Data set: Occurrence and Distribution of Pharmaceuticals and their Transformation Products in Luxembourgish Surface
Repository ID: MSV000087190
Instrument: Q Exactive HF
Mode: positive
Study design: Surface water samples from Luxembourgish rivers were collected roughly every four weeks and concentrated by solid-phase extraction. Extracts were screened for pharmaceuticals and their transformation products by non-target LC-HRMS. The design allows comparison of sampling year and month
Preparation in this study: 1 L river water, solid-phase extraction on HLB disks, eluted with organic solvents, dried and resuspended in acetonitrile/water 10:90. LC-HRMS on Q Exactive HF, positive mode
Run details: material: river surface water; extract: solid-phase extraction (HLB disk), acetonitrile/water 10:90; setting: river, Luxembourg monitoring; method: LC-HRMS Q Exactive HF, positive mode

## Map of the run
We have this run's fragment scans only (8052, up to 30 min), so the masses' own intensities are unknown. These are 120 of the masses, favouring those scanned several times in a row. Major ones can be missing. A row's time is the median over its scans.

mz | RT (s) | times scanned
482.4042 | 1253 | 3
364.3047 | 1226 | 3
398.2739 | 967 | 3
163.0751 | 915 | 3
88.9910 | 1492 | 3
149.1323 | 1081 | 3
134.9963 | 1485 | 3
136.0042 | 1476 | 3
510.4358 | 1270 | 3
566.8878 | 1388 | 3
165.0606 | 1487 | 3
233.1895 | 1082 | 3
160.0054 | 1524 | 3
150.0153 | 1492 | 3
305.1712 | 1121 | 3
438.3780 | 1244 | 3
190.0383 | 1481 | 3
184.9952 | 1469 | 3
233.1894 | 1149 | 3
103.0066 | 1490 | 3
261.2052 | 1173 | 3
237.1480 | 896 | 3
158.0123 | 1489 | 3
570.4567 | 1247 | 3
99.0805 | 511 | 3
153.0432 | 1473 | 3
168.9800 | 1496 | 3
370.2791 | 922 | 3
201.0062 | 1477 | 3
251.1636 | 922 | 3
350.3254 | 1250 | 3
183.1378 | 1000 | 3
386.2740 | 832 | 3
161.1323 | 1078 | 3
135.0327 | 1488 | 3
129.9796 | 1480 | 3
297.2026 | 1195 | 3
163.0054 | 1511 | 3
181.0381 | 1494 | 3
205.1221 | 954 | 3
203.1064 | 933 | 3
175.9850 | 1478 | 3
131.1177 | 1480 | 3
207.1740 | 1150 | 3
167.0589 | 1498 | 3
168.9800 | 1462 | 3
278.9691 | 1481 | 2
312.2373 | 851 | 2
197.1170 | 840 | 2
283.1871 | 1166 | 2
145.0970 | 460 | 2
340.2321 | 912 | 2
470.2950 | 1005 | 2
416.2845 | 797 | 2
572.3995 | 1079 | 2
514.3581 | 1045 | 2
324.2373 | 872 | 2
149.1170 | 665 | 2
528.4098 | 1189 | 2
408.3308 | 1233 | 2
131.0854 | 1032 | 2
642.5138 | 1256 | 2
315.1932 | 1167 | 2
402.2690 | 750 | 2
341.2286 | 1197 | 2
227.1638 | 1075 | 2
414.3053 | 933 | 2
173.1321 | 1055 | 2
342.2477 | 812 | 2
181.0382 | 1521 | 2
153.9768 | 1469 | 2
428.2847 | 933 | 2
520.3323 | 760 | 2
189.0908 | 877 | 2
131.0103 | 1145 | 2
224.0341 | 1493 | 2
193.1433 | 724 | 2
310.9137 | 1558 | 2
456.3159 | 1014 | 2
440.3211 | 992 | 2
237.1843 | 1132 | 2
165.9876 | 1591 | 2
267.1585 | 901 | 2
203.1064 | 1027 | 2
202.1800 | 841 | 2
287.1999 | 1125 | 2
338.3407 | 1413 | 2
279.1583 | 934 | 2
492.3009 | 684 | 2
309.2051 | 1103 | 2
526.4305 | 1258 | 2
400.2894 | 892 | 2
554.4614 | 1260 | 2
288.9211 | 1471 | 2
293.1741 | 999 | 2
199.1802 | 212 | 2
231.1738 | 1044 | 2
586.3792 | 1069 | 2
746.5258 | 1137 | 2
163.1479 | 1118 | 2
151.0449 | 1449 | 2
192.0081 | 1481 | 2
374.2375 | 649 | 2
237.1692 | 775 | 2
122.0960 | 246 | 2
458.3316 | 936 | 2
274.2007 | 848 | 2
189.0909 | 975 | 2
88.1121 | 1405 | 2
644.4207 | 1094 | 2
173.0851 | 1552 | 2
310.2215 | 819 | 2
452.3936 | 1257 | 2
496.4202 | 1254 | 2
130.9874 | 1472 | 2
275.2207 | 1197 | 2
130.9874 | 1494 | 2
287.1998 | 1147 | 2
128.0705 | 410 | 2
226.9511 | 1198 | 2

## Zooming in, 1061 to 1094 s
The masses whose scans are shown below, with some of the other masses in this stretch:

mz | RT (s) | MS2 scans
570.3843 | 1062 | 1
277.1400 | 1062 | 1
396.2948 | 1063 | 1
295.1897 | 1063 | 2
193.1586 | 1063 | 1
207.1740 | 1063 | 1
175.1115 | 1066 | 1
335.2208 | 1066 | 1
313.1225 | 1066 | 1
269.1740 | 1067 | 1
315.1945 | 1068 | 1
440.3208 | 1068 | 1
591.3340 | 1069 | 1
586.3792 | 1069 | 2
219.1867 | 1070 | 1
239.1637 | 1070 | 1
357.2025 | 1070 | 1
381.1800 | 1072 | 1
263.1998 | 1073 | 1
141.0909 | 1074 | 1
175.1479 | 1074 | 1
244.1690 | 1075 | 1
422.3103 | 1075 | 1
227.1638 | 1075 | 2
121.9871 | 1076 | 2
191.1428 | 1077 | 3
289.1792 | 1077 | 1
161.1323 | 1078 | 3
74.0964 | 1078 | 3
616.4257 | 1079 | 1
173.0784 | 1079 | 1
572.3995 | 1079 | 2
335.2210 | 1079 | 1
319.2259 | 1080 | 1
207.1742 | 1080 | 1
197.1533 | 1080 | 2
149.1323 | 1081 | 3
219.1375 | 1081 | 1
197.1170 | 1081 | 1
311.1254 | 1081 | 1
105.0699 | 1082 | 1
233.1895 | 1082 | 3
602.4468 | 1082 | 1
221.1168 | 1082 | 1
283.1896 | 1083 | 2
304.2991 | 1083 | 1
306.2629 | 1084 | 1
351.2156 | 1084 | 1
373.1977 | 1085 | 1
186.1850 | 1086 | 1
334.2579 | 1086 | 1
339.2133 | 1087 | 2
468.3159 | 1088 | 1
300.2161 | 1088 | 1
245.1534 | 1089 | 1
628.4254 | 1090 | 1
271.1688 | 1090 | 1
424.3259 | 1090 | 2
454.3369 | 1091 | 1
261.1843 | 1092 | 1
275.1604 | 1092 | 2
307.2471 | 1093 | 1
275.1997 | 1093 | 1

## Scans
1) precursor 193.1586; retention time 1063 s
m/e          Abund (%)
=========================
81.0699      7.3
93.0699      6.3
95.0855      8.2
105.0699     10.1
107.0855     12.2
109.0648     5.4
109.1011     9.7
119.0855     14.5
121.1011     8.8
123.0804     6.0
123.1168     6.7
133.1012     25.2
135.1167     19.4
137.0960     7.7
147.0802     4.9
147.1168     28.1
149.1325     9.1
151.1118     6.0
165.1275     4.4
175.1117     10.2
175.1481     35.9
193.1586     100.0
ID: Composition C13H21O+; not identified further. Confidence 0.99.
Peaks: m/z 193.1586 C13H21O+ (precursor); m/z 175.1481 C13H19+ (loss of H2O); m/z 165.1275 C11H17O+ (loss of C2H4); m/z 151.1118 C10H15O+ (loss of C3H6); m/z 149.1325 C11H17+ (loss of C2H4O); m/z 147.1168 C11H15+ (loss of C2H6O); m/z 137.0960 C9H13O+ (loss of C4H8); m/z 135.1167 C10H15+ (loss of C3H6O); m/z 133.1012 C10H13+ (loss of C3H8O); m/z 123.1168 C9H15+ (loss of C4H6O); m/z 123.0804 C8H11O+ (loss of C5H10); m/z 121.1011 C9H13+ (loss of C4H8O); m/z 119.0855 C9H11+ (loss of C4H10O); m/z 109.1011 C8H13+ (loss of C5H8O); m/z 109.0648 C7H9O+ (loss of C6H12); m/z 107.0855 C8H11+ (loss of C5H10O); m/z 105.0699 C8H9+ (loss of C5H12O); m/z 95.0855 C7H11+ (loss of C6H10O); m/z 93.0699 C7H9+; m/z 81.0699 C6H9+

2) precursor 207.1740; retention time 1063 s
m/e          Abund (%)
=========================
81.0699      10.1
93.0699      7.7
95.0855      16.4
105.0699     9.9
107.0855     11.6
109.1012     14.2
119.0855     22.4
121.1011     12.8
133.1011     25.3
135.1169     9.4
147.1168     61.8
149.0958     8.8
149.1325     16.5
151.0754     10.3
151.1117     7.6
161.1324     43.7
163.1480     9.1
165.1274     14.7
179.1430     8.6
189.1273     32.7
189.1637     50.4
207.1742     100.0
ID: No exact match. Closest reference: b-Caryophyllene oxide, C=C1CCC2OC2(C)CCC2C1CC2(C)C ([M+H]+ 221.1900), shifted by -14.0157 (-CH2). Likely C14H22O, observed as [M+H]+. Reads as one CH2 fewer (demethylated form or lower homolog). The link is tentative.
Peaks: m/z 207.1742 C14H23O+ (precursor); m/z 189.1637 C14H21+ (loss of H2O); m/z 179.1430 C12H19O+ (loss of C2H4); m/z 165.1274 C11H17O+ (loss of C3H6); m/z 163.1480 C12H19+ (loss of C2H4O); m/z 161.1324 C12H17+ (loss of C2H6O); m/z 151.1117 C10H15O+ (loss of C4H8); m/z 149.1325 C11H17+ (loss of C3H6O); m/z 147.1168 C11H15+ (loss of C3H8O); m/z 135.1169 C10H15+ (loss of C4H8O); m/z 133.1011 C10H13+ (loss of C4H10O); m/z 121.1011 C9H13+ (loss of C5H10O); m/z 119.0855 C9H11+ (loss of C5H12O); m/z 109.1012 C8H13+ (loss of C6H10O); m/z 107.0855 C8H11+; m/z 105.0699 C8H9+; m/z 95.0855 C7H11+; m/z 93.0699 C7H9+; m/z 81.0699 C6H9+

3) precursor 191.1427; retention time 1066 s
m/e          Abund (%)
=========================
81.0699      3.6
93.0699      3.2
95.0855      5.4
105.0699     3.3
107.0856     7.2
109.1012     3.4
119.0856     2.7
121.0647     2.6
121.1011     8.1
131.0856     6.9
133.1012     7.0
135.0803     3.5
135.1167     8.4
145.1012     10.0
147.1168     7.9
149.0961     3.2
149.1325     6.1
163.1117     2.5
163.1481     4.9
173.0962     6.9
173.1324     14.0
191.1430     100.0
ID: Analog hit: b-Caryophyllene oxide | C=C1CCC2OC2(C)CCC2C1CC2(C)C | [M+H]+ | delta -30.0470 | -C2H6. Formula C13H18O, [M+H]+. The formula is firmer than the structure.
Peaks: m/z 191.1430 C13H19O+ (precursor); m/z 173.1324 C13H17+ (loss of H2O); m/z 163.1481 C12H19+ (loss of CO); m/z 149.1325 C11H17+ (loss of C2H2O); m/z 149.0961 C10H13O+ (loss of C3H6); m/z 147.1168 C11H15+ (loss of C2H4O); m/z 145.1012 C11H13+ (loss of C2H6O); m/z 135.1167 C10H15+ (loss of C3H4O); m/z 135.0803 C9H11O+ (loss of C4H8); m/z 133.1012 C10H13+ (loss of C3H6O); m/z 131.0856 C10H11+ (loss of C3H8O); m/z 121.1011 C9H13+ (loss of C4H6O); m/z 121.0647 C8H9O+ (loss of C5H10); m/z 119.0856 C9H11+ (loss of C4H8O); m/z 109.1012 C8H13+ (loss of C5H6O); m/z 107.0856 C8H11+ (loss of C5H8O); m/z 105.0699 C8H9+ (loss of C5H10O); m/z 95.0855 C7H11+ (loss of C6H8O); m/z 93.0699 C7H9+ (loss of C6H10O); m/z 81.0699 C6H9+

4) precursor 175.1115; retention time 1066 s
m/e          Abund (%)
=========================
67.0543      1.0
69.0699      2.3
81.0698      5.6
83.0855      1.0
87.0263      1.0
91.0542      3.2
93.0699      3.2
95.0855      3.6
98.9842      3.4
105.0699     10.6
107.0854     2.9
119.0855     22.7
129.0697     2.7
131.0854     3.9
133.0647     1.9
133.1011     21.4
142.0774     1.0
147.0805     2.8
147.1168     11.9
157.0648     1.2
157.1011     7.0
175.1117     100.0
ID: Composition C12H15O+; not identified further. Confidence 1.00.
Peaks: m/z 175.1117 C12H15O+ (precursor); m/z 157.1011 C12H13+ (loss of H2O); m/z 147.1168 C11H15+ (loss of CO); m/z 147.0805 C10H11O+ (loss of C2H4); m/z 133.1011 C10H13+ (loss of C2H2O); m/z 133.0647 C9H9O+ (loss of C3H6); m/z 131.0854 C10H11+ (loss of C2H4O); m/z 129.0697 C10H9+ (loss of C2H6O); m/z 119.0855 C9H11+ (loss of C3H4O); m/z 107.0854 C8H11+ (loss of C4H4O); m/z 105.0699 C8H9+ (loss of C4H6O); m/z 95.0855 C7H11+ (loss of C5H4O); m/z 93.0699 C7H9+ (loss of C5H6O); m/z 91.0542 C7H7+ (loss of C5H8O); m/z 83.0855 C6H11+ (loss of C6H4O); m/z 81.0698 C6H9+ (loss of C6H6O); m/z 69.0699 C5H9+; m/z 67.0543 C5H7+

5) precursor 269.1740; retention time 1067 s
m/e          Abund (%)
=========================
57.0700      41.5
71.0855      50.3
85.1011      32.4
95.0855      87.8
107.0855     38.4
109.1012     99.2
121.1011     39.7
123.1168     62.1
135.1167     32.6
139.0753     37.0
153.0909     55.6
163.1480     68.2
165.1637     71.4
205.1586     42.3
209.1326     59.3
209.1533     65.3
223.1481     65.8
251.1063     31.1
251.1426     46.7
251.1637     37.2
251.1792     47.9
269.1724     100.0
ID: Composition C15H25O4+; not identified further. Confidence 0.98.
Peaks: m/z 269.1724 C15H25O4+ (precursor); m/z 251.1637 C15H23O3+ (loss of H2O); m/z 209.1533 C13H21O2+ (loss of C2H4O2); m/z 205.1586 C14H21O+ (loss of CH2O2 + H2O); m/z 165.1637 C12H21+; m/z 163.1480 C12H19+; m/z 153.0909 C9H13O2+; m/z 139.0753 C8H11O2+; m/z 135.1167 C10H15+; m/z 123.1168 C9H15+; m/z 121.1011 C9H13+; m/z 109.1012 C8H13+; m/z 107.0855 C8H11+; m/z 95.0855 C7H11+; m/z 85.1011 C6H13+; m/z 71.0855 C5H11+; m/z 57.0700 C4H9+

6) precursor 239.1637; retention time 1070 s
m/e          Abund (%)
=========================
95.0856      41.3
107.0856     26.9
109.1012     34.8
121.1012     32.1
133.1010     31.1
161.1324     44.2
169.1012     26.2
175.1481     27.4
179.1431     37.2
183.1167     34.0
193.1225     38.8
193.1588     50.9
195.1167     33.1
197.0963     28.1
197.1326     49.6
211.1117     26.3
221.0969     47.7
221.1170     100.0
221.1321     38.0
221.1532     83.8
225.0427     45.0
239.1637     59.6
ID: Composition C14H23O3+; not identified further. Confidence 0.96.
Peaks: m/z 239.1637 C14H23O3+ (precursor); m/z 221.1532 C14H21O2+ (loss of H2O); m/z 193.1588 C13H21O+ (loss of CH2O2); m/z 193.1225 C12H17O2+ (loss of C2H6O); m/z 179.1431 C12H19O+ (loss of C2H4O2); m/z 175.1481 C13H19+ (loss of CH2O2 + H2O); m/z 169.1012 C13H13+; m/z 161.1324 C12H17+ (loss of C2H6O3); m/z 133.1010 C10H13+; m/z 121.1012 C9H13+; m/z 109.1012 C8H13+; m/z 107.0856 C8H11+; m/z 95.0856 C7H11+

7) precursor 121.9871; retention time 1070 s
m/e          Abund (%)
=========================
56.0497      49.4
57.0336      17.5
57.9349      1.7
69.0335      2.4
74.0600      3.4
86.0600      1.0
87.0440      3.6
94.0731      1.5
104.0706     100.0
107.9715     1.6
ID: Reads as inorganic or metal-containing ion. This scan alone may not settle the call. Confidence 0.78.

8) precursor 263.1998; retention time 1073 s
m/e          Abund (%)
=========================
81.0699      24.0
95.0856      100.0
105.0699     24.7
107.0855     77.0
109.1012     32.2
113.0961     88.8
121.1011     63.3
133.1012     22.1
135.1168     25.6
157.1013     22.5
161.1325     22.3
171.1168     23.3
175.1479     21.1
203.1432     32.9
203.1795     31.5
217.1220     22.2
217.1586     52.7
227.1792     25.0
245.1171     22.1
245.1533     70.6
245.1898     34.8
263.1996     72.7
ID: Composition C17H27O2+; not identified further. Confidence 1.00.
Peaks: m/z 263.1996 C17H27O2+ (precursor); m/z 245.1898 C17H25O+ (loss of H2O); m/z 227.1792 C17H23+ (loss of 2 H2O); m/z 217.1586 C15H21O+ (loss of C2H6O); m/z 203.1795 C15H23+ (loss of C2H4O2); m/z 203.1432 C14H19O+ (loss of C3H8O); m/z 175.1479 C13H19+ (loss of C4H8O2); m/z 161.1325 C12H17+; m/z 135.1168 C10H15+; m/z 133.1012 C10H13+; m/z 121.1011 C9H13+; m/z 113.0961 C7H13O+; m/z 109.1012 C8H13+; m/z 107.0855 C8H11+; m/z 105.0699 C8H9+; m/z 95.0856 C7H11+; m/z 81.0699 C6H9+

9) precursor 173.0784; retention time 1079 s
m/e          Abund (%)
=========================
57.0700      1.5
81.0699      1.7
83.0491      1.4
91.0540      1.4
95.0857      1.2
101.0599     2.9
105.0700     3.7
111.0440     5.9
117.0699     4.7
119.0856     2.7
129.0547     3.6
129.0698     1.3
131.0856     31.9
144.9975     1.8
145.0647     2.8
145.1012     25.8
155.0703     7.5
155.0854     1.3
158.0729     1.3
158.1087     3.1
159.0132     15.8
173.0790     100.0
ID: Best ion formula, uncertain: C6H14NaO4+. Another ion of the same compound would help confirm this.

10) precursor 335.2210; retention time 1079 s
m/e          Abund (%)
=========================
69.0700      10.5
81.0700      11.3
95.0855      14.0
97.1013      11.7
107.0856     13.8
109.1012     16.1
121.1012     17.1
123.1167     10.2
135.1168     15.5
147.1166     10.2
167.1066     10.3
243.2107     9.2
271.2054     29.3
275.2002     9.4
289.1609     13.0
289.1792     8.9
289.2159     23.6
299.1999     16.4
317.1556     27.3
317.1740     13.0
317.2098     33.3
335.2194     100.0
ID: Precursor loses H2O to 317.2098, 2 H2O to 299.1999, CH2O2 to 289.2159, CH2O2 + H2O to 271.2054. By mass alone: 147.1166 C11H15+, 135.1168 C10H15+, 123.1167 C9H15+, 121.1012 C9H13+, 109.1012 C8H13+, 107.0856 C8H11+, 97.1013 C7H13+, 95.0855 C7H11+, 81.0700 C6H9+, 69.0700 C5H9+. No formula scored well. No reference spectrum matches.

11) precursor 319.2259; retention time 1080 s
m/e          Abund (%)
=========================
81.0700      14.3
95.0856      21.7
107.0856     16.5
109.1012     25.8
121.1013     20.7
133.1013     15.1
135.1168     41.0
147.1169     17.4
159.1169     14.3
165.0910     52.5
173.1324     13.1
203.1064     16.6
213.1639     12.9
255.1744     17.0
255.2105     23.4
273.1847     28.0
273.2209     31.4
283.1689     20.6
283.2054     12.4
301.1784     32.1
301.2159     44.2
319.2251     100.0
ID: Composition C20H31O3+; not identified further. Confidence 1.00.
Peaks: m/z 319.2251 C20H31O3+ (precursor); m/z 301.2159 C20H29O2+ (loss of H2O); m/z 283.2054 C20H27O+ (loss of 2 H2O); m/z 273.2209 C19H29O+ (loss of CH2O2); m/z 273.1847 C18H25O2+ (loss of C2H6O); m/z 255.2105 C19H27+ (loss of CH2O2 + H2O); m/z 255.1744 C18H23O+; m/z 213.1639 C16H21+; m/z 203.1064 C13H15O2+; m/z 173.1324 C13H17+; m/z 165.0910 C10H13O2+; m/z 159.1169 C12H15+; m/z 147.1169 C11H15+; m/z 135.1168 C10H15+; m/z 133.1013 C10H13+; m/z 121.1013 C9H13+; m/z 109.1012 C8H13+; m/z 107.0856 C8H11+; m/z 95.0856 C7H11+; m/z 81.0700 C6H9+

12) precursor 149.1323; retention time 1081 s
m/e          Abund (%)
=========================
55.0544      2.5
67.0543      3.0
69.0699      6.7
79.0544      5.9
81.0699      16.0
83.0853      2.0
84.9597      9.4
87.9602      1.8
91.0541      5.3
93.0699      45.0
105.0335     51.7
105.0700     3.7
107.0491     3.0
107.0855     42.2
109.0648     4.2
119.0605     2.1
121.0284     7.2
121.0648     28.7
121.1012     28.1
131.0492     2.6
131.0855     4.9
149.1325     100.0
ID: Composition C11H17+; not identified further. Confidence 1.00.
Peaks: m/z 149.1325 C11H17+ (precursor); m/z 121.1012 C9H13+ (loss of C2H4); m/z 107.0855 C8H11+ (loss of C3H6); m/z 105.0700 C8H9+ (loss of C3H8); m/z 93.0699 C7H9+ (loss of C4H8); m/z 91.0541 C7H7+ (loss of C4H10); m/z 81.0699 C6H9+ (loss of C5H8); m/z 79.0544 C6H7+ (loss of C5H10); m/z 69.0699 C5H9+ (loss of C6H8); m/z 67.0543 C5H7+ (loss of C6H10); m/z 55.0544 C4H7+ (loss of C7H10)

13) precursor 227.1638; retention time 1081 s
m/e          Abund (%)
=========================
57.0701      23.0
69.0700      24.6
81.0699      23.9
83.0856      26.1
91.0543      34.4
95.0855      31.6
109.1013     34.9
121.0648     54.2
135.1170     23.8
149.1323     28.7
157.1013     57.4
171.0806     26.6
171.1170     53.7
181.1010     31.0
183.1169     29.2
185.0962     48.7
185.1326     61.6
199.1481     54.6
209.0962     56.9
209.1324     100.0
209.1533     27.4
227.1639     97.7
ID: Ion C13H23O3+, likely [M+H]+ of C13H22O3; structure open. Confidence 0.85.
Peaks: m/z 227.1639 C13H23O3+ (precursor); m/z 209.1533 C13H21O2+ (loss of H2O); m/z 157.1013 C12H13+; m/z 149.1323 C11H17+ (loss of C2H6O3); m/z 135.1170 C10H15+ (loss of C3H8O3); m/z 121.0648 C8H9O+; m/z 109.1013 C8H13+; m/z 95.0855 C7H11+; m/z 91.0543 C7H7+; m/z 83.0856 C6H11+; m/z 81.0699 C6H9+; m/z 69.0700 C5H9+; m/z 57.0701 C4H9+

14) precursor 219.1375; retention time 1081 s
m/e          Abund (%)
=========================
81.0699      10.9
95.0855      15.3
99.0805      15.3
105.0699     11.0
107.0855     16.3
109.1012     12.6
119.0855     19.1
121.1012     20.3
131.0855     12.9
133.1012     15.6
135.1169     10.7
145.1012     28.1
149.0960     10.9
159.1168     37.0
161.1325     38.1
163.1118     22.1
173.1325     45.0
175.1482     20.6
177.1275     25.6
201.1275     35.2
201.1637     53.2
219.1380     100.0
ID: Composition C14H19O2+; not identified further. Confidence 0.99.
Peaks: m/z 219.1380 C14H19O2+ (precursor); m/z 201.1275 C14H17O+ (loss of H2O); m/z 177.1275 C12H17O+ (loss of C2H2O); m/z 175.1482 C13H19+ (loss of CO2); m/z 173.1325 C13H17+ (loss of CH2O2); m/z 163.1118 C11H15O+ (loss of C3H4O); m/z 161.1325 C12H17+ (loss of C2H2O2); m/z 159.1168 C12H15+ (loss of C2H4O2); m/z 149.0960 C10H13O+ (loss of C4H6O); m/z 145.1012 C11H13+ (loss of C3H6O2); m/z 135.1169 C10H15+ (loss of C4H4O2); m/z 133.1012 C10H13+ (loss of C4H6O2); m/z 131.0855 C10H11+ (loss of C4H8O2); m/z 121.1012 C9H13+ (loss of C5H6O2); m/z 119.0855 C9H11+; m/z 109.1012 C8H13+; m/z 107.0855 C8H11+; m/z 105.0699 C8H9+; m/z 99.0805 C6H11O+; m/z 95.0855 C7H11+; m/z 81.0699 C6H9+

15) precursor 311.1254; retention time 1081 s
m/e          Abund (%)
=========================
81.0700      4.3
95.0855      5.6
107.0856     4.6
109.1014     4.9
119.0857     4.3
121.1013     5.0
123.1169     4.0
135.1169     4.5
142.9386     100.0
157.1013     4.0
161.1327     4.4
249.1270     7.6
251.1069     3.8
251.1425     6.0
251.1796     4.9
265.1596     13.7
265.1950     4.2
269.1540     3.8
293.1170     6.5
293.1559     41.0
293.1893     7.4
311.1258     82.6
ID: Best ion formula, uncertain: C17H20NaO4+. Another ion of the same compound would help confirm this.

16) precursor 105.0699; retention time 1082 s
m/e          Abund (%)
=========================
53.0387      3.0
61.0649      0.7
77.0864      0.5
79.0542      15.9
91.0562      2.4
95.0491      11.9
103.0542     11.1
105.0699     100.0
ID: Composition C8H9+; not identified further.

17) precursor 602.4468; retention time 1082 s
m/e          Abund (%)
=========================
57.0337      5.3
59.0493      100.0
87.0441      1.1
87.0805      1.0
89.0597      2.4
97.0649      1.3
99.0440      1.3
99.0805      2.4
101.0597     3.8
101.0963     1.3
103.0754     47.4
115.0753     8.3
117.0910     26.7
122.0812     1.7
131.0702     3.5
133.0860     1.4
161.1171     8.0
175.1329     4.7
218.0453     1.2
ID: Ion C29H64NO11+, likely [M+NH4]+ of C29H60O11; structure open. Confidence 0.91.
Peaks: m/z 175.1329 C9H19O3+; m/z 161.1171 C8H17O3+; m/z 117.0910 C6H13O2+; m/z 115.0753 C6H11O2+; m/z 103.0754 C5H11O2+; m/z 59.0493 C3H7O+; m/z 57.0337 C3H5O+
Possible structures for C29H60O11 [M+NH4]+ (probability): CC(O)COC(C)COC(C)COC(C)COC(C)COC(C)COC(C)COC(C)COC(C)COCCO (in silico): 13%; CC(CO)OCC(C)OCC(C)OCC(C)OCC(C)OCC(C)OCC(C)OCC(C)OCC(C)OCCO (in silico): 9%; CCOCC(O)COC(C)COC(C)COC(C)COC(C)COC(C)COC(C)COC(C)COC(C)CO: 4%; other: 74%

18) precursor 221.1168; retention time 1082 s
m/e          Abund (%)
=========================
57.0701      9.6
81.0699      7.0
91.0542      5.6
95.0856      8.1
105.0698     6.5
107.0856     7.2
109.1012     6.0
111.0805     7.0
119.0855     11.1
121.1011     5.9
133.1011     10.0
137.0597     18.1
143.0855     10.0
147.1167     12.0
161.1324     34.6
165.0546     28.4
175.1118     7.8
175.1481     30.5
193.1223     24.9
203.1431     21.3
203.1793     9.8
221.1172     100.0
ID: Best ion formula, uncertain: C13H17O3+. Confidence 0.61.
Peaks: m/z 221.1172 C13H17O3+ (precursor); m/z 193.1223 C12H17O2+ (loss of CO); m/z 175.1118 C12H15O+ (loss of CH2O2); m/z 165.0546 C9H9O3+ (loss of C4H8); m/z 147.1167 C11H15+ (loss of C2H2O3); m/z 143.0855 C11H11+ (loss of C2H6O3); m/z 137.0597 C8H9O2+ (loss of C5H8O); m/z 133.1011 C10H13+ (loss of C3H4O3); m/z 121.1011 C9H13+; m/z 119.0855 C9H11+; m/z 111.0805 C7H11O+; m/z 109.1012 C8H13+; m/z 107.0856 C8H11+; m/z 105.0698 C8H9+; m/z 95.0856 C7H11+; m/z 91.0542 C7H7+; m/z 81.0699 C6H9+; m/z 57.0701 C4H9+

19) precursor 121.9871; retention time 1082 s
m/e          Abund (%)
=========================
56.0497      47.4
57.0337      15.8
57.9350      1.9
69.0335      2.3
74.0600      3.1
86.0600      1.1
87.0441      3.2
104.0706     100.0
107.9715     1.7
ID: Reads as inorganic or metal-containing ion. This scan alone may not settle the call. Confidence 0.78.

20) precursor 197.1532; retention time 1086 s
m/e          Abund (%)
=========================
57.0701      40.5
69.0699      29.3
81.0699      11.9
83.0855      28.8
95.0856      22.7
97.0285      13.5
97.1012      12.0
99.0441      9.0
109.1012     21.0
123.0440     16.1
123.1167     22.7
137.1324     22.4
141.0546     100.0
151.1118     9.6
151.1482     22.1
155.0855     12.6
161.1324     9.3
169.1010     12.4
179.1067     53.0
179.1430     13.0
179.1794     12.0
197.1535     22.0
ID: Composition C12H21O2+; not identified further. Confidence 1.00.
Peaks: m/z 197.1535 C12H21O2+ (precursor); m/z 179.1430 C12H19O+ (loss of H2O); m/z 161.1324 C12H17+ (loss of 2 H2O); m/z 151.1482 C11H19+ (loss of CH2O2); m/z 151.1118 C10H15O+ (loss of C2H6O); m/z 137.1324 C10H17+ (loss of C2H4O2); m/z 123.1167 C9H15+ (loss of C3H6O2); m/z 109.1012 C8H13+ (loss of C4H8O2); m/z 99.0441 C5H7O2+ (loss of C7H14); m/z 97.1012 C7H13+; m/z 97.0285 C5H5O2+; m/z 95.0856 C7H11+; m/z 83.0855 C6H11+; m/z 81.0699 C6H9+; m/z 69.0699 C5H9+; m/z 57.0701 C4H9+

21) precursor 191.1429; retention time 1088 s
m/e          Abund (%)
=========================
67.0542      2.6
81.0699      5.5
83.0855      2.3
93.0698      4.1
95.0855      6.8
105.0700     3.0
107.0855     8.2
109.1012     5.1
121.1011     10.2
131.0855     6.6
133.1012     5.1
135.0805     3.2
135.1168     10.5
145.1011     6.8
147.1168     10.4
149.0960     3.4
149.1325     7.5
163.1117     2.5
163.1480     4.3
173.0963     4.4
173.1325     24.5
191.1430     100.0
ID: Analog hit: b-Caryophyllene oxide | C=C1CCC2OC2(C)CCC2C1CC2(C)C | [M+H]+ | delta -30.0470 | -C2H6. Formula C13H18O, [M+H]+. The formula is firmer than the structure.
Peaks: m/z 191.1430 C13H19O+ (precursor); m/z 173.1325 C13H17+ (loss of H2O); m/z 163.1480 C12H19+ (loss of CO); m/z 149.1325 C11H17+ (loss of C2H2O); m/z 149.0960 C10H13O+ (loss of C3H6); m/z 147.1168 C11H15+ (loss of C2H4O); m/z 145.1011 C11H13+ (loss of C2H6O); m/z 135.1168 C10H15+ (loss of C3H4O); m/z 135.0805 C9H11O+ (loss of C4H8); m/z 133.1012 C10H13+ (loss of C3H6O); m/z 131.0855 C10H11+ (loss of C3H8O); m/z 121.1011 C9H13+ (loss of C4H6O); m/z 109.1012 C8H13+ (loss of C5H6O); m/z 107.0855 C8H11+ (loss of C5H8O); m/z 105.0700 C8H9+ (loss of C5H10O); m/z 95.0855 C7H11+ (loss of C6H8O); m/z 93.0698 C7H9+ (loss of C6H10O); m/z 83.0855 C6H11+; m/z 81.0699 C6H9+; m/z 67.0542 C5H7+

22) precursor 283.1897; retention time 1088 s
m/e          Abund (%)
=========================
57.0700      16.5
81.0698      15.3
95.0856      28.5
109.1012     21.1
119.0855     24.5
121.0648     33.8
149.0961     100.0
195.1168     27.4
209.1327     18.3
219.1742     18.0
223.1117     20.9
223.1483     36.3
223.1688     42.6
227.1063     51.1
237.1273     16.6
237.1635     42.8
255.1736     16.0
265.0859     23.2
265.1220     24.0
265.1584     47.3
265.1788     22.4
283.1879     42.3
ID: Best ion formula, uncertain: C16H27O4+. This scan alone may not settle the call. Confidence 0.68.
Peaks: m/z 283.1879 C16H27O4+ (precursor); m/z 265.1788 C16H25O3+ (loss of H2O); m/z 223.1688 C14H23O2+ (loss of C2H4O2); m/z 219.1742 C15H23O+ (loss of CH2O2 + H2O); m/z 195.1168 C15H15+; m/z 149.0961 C10H13O+; m/z 121.0648 C8H9O+; m/z 119.0855 C9H11+; m/z 109.1012 C8H13+; m/z 95.0856 C7H11+; m/z 81.0698 C6H9+; m/z 57.0700 C4H9+

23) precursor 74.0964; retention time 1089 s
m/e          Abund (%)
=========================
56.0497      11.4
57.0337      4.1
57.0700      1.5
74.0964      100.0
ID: Best ion formula, uncertain: C4H12N+.

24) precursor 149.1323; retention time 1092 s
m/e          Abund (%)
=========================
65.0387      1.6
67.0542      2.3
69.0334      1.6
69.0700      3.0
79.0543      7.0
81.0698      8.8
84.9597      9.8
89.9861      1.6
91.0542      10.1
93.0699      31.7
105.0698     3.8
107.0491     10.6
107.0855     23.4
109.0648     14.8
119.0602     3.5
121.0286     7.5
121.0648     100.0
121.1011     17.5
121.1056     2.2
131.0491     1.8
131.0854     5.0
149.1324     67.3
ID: Composition C11H17+; not identified further. This scan alone may not settle the call.

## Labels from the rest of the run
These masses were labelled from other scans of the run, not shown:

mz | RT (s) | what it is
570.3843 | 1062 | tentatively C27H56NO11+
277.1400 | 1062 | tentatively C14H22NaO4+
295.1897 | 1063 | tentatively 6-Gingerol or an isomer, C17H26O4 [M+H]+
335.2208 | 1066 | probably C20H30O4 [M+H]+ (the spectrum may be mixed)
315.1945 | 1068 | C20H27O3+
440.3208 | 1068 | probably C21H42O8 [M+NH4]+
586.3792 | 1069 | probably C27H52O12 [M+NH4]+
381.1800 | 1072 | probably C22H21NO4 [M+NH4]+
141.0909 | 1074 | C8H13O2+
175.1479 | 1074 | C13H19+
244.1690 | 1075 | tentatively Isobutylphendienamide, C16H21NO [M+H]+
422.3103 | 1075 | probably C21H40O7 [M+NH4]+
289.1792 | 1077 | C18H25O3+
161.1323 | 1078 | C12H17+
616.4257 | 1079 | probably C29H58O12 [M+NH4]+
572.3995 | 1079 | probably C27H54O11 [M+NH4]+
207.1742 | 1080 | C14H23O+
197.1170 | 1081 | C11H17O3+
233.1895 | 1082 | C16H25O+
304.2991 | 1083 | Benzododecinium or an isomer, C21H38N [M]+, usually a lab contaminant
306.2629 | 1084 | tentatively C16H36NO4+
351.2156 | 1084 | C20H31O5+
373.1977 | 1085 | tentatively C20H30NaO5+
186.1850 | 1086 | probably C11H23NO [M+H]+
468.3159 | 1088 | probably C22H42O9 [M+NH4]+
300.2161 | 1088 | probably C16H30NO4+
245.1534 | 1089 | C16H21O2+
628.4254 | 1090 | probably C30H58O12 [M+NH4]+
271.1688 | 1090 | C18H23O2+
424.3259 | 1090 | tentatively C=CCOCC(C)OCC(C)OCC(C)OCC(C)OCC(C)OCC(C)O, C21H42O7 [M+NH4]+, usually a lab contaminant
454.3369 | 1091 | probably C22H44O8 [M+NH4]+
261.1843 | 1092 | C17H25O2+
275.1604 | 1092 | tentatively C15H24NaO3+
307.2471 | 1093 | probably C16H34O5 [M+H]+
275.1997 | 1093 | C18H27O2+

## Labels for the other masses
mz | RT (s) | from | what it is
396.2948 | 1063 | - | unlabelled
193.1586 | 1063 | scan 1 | C13H21O+
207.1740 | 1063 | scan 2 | probably C14H22O [M+H]+
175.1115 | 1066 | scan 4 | C12H15O+
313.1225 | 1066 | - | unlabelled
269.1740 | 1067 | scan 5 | C15H25O4+
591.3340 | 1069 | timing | probably [M+Na]+ of the molecule that gives 586.3792 (C27H52O12)
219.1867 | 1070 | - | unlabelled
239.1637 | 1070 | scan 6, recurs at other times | C14H23O3+ (perhaps background, or a peak's tail)
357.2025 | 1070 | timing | probably [M+Na]+ of the molecule that gives 335.2208 (C20H30O4)
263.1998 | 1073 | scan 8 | C17H27O2+
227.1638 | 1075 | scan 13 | probably C13H22O3 [M+H]+
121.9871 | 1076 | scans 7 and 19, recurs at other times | probably an inorganic or metal-containing ion (perhaps background, or a peak's tail)
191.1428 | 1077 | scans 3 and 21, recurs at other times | probably C13H18O [M+H]+ (perhaps background, or a peak's tail)
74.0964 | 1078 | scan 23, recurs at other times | tentatively C4H12N+ (perhaps background, or a peak's tail)
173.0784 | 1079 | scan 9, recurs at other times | tentatively C6H14NaO4+ (perhaps background, or a peak's tail)
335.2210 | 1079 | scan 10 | unlabelled
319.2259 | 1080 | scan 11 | C20H31O3+
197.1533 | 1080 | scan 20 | C12H21O2+
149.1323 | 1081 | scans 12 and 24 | C11H17+
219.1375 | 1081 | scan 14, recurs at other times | C14H19O2+ (perhaps background, or a peak's tail)
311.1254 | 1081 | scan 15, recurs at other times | tentatively C17H20NaO4+ (perhaps background, or a peak's tail)
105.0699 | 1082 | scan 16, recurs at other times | probably C8H9+ (perhaps background, or a peak's tail)
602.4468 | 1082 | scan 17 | probably C29H60O11 [M+NH4]+
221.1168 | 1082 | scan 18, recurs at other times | tentatively C13H17O3+ (perhaps background, or a peak's tail)
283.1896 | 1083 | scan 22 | tentatively C16H27O4+
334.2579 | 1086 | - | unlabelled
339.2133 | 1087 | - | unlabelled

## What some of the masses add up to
- At 1066 s, 2 masses probably come from one molecule, C20H30O4: 335.2208 [M+H]+ and 357.2025 [M+Na]+.
- At 1069 s, 2 masses probably come from one molecule, C27H52O12: 586.3792 [M+NH4]+ and 591.3340 [M+Na]+.